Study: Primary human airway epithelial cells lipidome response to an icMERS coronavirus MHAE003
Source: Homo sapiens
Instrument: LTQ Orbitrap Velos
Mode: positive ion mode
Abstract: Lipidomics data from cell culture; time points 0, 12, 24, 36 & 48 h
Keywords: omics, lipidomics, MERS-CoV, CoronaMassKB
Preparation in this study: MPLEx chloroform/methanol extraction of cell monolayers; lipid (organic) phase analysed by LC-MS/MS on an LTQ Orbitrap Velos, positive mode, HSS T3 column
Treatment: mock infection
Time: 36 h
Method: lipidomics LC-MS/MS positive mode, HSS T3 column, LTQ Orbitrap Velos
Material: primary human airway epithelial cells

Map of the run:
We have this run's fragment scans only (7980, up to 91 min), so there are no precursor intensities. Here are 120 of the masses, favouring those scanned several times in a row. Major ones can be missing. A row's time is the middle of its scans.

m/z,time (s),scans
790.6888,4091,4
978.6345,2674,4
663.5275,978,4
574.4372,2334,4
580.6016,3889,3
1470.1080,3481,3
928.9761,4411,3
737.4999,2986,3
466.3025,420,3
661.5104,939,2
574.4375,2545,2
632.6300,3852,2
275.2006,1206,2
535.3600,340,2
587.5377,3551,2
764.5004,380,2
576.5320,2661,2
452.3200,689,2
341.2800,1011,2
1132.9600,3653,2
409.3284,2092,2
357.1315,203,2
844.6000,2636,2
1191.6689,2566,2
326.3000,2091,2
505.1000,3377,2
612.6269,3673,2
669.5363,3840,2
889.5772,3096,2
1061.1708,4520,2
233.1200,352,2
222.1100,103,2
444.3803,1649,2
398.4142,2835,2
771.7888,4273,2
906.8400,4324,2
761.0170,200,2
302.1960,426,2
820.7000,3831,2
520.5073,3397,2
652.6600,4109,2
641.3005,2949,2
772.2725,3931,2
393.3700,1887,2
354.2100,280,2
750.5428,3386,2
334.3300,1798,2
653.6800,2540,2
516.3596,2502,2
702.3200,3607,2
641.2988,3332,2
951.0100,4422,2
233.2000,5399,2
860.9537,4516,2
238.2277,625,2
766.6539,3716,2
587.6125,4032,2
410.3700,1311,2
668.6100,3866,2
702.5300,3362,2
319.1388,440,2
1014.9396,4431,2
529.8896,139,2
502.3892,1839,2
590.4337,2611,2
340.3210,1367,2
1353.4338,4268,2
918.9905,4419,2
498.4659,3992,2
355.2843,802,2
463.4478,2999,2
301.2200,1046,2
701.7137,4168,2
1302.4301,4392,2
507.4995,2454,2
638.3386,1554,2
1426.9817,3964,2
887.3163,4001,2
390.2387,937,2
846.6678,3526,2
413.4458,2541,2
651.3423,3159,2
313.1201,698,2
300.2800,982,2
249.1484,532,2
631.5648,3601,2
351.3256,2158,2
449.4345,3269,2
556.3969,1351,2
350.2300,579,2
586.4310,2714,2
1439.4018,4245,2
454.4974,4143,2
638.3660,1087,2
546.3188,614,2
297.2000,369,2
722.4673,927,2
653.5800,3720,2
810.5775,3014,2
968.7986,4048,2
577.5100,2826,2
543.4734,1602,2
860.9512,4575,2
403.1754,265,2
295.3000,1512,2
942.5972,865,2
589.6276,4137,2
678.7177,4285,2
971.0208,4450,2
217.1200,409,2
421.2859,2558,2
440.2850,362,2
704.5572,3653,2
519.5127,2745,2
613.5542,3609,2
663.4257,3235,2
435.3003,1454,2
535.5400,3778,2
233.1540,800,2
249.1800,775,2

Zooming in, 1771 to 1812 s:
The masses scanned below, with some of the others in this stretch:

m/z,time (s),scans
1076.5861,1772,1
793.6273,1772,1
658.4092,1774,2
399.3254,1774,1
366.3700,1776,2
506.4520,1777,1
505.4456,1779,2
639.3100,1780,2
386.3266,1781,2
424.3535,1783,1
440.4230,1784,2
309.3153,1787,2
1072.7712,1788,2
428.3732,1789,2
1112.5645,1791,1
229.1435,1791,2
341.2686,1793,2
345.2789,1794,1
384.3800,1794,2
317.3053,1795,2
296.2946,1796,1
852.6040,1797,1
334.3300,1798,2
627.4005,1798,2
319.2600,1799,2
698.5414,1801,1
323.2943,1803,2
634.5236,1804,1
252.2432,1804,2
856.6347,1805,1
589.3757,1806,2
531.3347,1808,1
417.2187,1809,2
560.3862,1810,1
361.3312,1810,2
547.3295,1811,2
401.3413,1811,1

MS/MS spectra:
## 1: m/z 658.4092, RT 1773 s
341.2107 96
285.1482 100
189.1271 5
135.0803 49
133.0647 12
C41H56NO6+; most likely C41H52O6 as [M+NH4]+. No structure assigned. Likely class: Benzene and substituted derivatives.
Candidates for C41H52O6 [M+NH4]+, with the chance of each: CC(C)(C)c1ccc(OCC(O)COc2ccc(C(C)(C)c3ccc(OCC(O)COc4ccc(C(C)(C)C)cc4)cc3)cc2)cc1 (in silico): 22% | not listed: 78%
Assigned peaks: 341.2107 C22H29O3+ | 285.1482 C18H21O3+ | 189.1271 C13H17O+ | 135.0803 C9H11O+ | 133.0647 C9H9O+

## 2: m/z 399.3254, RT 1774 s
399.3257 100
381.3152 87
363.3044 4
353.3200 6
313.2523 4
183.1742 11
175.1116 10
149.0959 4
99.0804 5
Tentative composition C27H43O2+.
Assigned peaks: 399.3257 C27H43O2+ (precursor) | 381.3152 C27H41O+ (loss of H2O) | 363.3044 C27H39+ (loss of 2 H2O) | 353.3200 C26H41+ (loss of CH2O2) | 313.2523 C22H33O+ (loss of C5H10O) | 183.1742 C12H23O+ | 175.1116 C12H15O+ | 149.0959 C10H13O+ | 99.0804 C6H11O+

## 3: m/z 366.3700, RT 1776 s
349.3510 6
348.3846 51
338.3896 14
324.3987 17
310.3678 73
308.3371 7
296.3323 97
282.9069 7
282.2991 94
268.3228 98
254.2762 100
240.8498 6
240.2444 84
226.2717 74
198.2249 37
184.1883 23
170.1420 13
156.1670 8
Ion formula C24H48NO+; adduct and structure open. This scan alone may not settle the call. Much of the strong signal is not assigned to this ion.

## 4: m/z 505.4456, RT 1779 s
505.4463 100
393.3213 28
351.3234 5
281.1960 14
Candidate ion formulas, none certain: C29H61O6+ 0.59. Top candidate: [M+H]+ of C29H60O6. Under C29H61O6+: assigned ions: 393.3213 C21H45O6+, 281.1960 C13H29O6+.

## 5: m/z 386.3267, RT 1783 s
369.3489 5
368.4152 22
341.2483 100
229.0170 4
Tentative composition C22H44NO4+. Much of the strong signal is not assigned to this ion.

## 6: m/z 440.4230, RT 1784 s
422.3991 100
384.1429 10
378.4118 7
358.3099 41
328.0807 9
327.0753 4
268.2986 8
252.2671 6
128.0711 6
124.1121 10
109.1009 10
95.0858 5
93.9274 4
Small ions: 128.0711 C6H10NO2+, 124.1121 C8H14N+, 109.1009 C8H13+.

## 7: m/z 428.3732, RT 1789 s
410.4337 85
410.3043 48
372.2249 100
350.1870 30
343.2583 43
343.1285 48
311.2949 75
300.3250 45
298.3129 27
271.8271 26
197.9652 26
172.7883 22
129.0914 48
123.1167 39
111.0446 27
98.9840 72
Tentative composition C25H50NO4+.

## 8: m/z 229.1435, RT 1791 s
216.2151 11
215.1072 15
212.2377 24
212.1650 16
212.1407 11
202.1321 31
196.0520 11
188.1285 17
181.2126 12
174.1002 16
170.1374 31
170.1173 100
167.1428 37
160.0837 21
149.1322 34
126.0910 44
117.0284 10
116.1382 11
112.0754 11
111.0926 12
Tentative composition C12H21O4+. This scan alone may not settle the call. Much of the strong signal is not assigned to this ion.

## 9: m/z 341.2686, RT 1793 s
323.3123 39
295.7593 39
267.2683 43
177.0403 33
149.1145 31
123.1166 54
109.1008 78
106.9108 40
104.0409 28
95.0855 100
Tentative composition C20H37O4+.
Assigned peaks: 267.2683 C18H35O+ (loss of C2H2O3) | 123.1166 C9H15+ | 109.1008 C8H13+ | 95.0855 C7H11+

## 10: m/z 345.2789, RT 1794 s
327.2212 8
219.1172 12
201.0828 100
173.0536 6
Tentative composition C23H37O2+. This scan alone may not settle the call. Much of the strong signal is not assigned to this ion.

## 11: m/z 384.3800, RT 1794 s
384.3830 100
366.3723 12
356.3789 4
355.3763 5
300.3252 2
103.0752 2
Tentative composition C24H50NO2+.
Assigned peaks: 384.3830 C24H50NO2+ (precursor) | 366.3723 C24H48NO+ (loss of H2O) | 300.3252 C19H42NO+ (loss of C5H8O) | 103.0752 C5H11O2+

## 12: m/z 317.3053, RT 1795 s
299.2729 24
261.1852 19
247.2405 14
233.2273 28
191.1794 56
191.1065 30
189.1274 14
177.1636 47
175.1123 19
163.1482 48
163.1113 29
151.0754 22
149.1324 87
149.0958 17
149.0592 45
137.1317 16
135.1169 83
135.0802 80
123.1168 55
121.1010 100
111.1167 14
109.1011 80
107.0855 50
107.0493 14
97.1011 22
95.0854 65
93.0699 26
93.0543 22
Tentatively the lipid MG O-16:0 (C19H40O3, [M+H]+).
Assigned peaks: 247.2405 C18H31+ | 233.2273 C17H29+ | 163.1482 C12H19+ | 149.1324 C11H17+ | 137.1317 C10H17+ | 135.1169 C10H15+ | 123.1168 C9H15+ | 121.1010 C9H13+ | 111.1167 C8H15+ | 109.1011 C8H13+ | 107.0855 C8H11+ | 97.1011 C7H13+ | 95.0854 C7H11+ | 93.0699 C7H9+ | 93.0543 C3H9O3+

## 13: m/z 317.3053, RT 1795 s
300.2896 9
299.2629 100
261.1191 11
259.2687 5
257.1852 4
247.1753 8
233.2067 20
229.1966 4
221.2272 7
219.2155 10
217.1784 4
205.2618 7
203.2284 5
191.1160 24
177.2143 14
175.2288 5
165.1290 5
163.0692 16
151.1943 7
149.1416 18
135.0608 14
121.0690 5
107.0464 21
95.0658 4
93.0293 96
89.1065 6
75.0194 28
Tentative composition C19H41O3+. This scan alone may not settle the call. Much of the strong signal is not assigned to this ion.

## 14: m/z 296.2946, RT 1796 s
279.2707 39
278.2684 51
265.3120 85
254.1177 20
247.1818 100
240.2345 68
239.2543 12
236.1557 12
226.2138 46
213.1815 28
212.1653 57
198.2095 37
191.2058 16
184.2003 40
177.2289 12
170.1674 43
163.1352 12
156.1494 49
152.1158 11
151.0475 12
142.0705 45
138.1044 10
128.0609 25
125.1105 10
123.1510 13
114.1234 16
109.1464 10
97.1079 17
Tentative composition C19H38NO+. This scan alone may not settle the call. Much of the strong signal is not assigned to this ion.

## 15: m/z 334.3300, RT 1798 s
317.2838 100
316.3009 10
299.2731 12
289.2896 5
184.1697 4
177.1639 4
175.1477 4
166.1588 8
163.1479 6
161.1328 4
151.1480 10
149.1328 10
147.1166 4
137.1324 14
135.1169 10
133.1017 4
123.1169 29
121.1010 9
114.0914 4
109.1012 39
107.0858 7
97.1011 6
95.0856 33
Small ions: 123.1169 C9H15+, 121.1010 C9H13+, 109.1012 C8H13+, 107.0858 C8H11+, 97.1011 C7H13+, 95.0856 C7H11+.

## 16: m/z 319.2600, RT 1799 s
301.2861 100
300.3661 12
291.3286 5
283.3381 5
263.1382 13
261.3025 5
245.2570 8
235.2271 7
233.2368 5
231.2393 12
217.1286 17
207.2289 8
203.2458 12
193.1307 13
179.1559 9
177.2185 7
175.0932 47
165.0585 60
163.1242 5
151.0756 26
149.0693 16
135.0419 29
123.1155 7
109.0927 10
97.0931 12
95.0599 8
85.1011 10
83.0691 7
Small ions: 95.0599 C5H7N2+, 85.1011 C6H13+.

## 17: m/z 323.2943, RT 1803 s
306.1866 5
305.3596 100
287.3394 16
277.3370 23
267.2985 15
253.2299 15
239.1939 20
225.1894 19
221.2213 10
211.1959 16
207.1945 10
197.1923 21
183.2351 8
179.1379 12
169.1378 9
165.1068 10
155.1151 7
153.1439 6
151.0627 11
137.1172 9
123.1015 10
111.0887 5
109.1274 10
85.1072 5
Ion formula C21H39O2+; adduct and structure open. This scan alone may not settle the call. Much of the strong signal is not assigned to this ion.

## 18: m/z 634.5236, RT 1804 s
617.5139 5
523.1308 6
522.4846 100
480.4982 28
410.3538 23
Reads as inorganic or metal-containing ion. This scan alone may not settle the call.

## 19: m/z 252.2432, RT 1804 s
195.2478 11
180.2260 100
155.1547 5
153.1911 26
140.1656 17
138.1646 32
Ion formula C15H30N3+; adduct and structure open. This scan alone may not settle the call. Much of the strong signal is not assigned to this ion.

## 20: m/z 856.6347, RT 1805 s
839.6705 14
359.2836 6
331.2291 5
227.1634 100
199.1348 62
Tentative composition C44H90NO14+. This scan alone may not settle the call.
Assigned peaks: 227.1634 C13H23O3+ | 199.1348 C14H17N+•

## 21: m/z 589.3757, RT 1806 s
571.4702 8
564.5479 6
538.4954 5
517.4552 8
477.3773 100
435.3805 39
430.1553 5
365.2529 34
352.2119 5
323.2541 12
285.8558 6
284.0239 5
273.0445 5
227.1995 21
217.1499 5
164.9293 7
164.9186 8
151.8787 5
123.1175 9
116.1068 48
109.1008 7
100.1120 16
Small ions: 123.1175 C9H15+, 109.1008 C8H13+, 100.1120 C6H14N+.

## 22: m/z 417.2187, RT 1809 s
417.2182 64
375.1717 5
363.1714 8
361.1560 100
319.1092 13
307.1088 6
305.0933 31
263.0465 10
Candidate ion formulas, none certain: C24H34O4P+ 0.29. Precursor loses C4H8 to 361.1560.

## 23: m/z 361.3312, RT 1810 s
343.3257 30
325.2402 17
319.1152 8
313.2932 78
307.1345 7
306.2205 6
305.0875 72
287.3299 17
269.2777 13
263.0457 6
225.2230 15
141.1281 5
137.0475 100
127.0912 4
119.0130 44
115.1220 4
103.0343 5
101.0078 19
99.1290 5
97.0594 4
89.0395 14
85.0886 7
Precursor loses C2H2O3 to 287.3299. Small ions: 89.0395 C7H5+.

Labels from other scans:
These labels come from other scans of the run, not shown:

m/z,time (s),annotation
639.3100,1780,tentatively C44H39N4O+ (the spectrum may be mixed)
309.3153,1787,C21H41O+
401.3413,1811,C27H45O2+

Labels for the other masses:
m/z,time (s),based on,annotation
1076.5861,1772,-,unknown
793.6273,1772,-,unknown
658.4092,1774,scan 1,probably C41H52O6 [M+NH4]+
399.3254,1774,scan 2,tentatively C27H43O2+
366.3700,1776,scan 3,probably C24H48NO+ (the spectrum may be mixed)
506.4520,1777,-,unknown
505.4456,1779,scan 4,unknown
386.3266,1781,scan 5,tentatively C22H44NO4+ (the spectrum may be mixed)
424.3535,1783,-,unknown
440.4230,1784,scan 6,unknown
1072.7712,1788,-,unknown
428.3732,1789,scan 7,tentatively C25H50NO4+
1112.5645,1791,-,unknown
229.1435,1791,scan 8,tentatively C12H21O4+ (the spectrum may be mixed)
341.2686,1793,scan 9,tentatively C20H37O4+
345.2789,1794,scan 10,tentatively C23H37O2+ (the spectrum may be mixed)
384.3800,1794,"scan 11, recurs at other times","tentatively C24H50NO2+ (perhaps background, or a peak's tail)"
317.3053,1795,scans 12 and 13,"tentatively MG O-16:0, C19H40O3 [M+H]+"
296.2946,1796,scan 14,tentatively C19H38NO+ (the spectrum may be mixed)
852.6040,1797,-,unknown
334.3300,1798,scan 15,unknown
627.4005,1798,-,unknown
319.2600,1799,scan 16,unknown
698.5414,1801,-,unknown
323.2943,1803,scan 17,probably C21H39O2+ (the spectrum may be mixed)
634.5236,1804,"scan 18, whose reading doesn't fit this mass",unknown
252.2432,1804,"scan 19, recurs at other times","probably C15H30N3+ (the spectrum may be mixed) (perhaps background, or a peak's tail)"
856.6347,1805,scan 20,tentatively C44H90NO14+
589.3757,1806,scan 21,unknown
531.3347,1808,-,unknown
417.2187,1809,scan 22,unknown
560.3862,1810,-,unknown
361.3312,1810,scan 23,unknown
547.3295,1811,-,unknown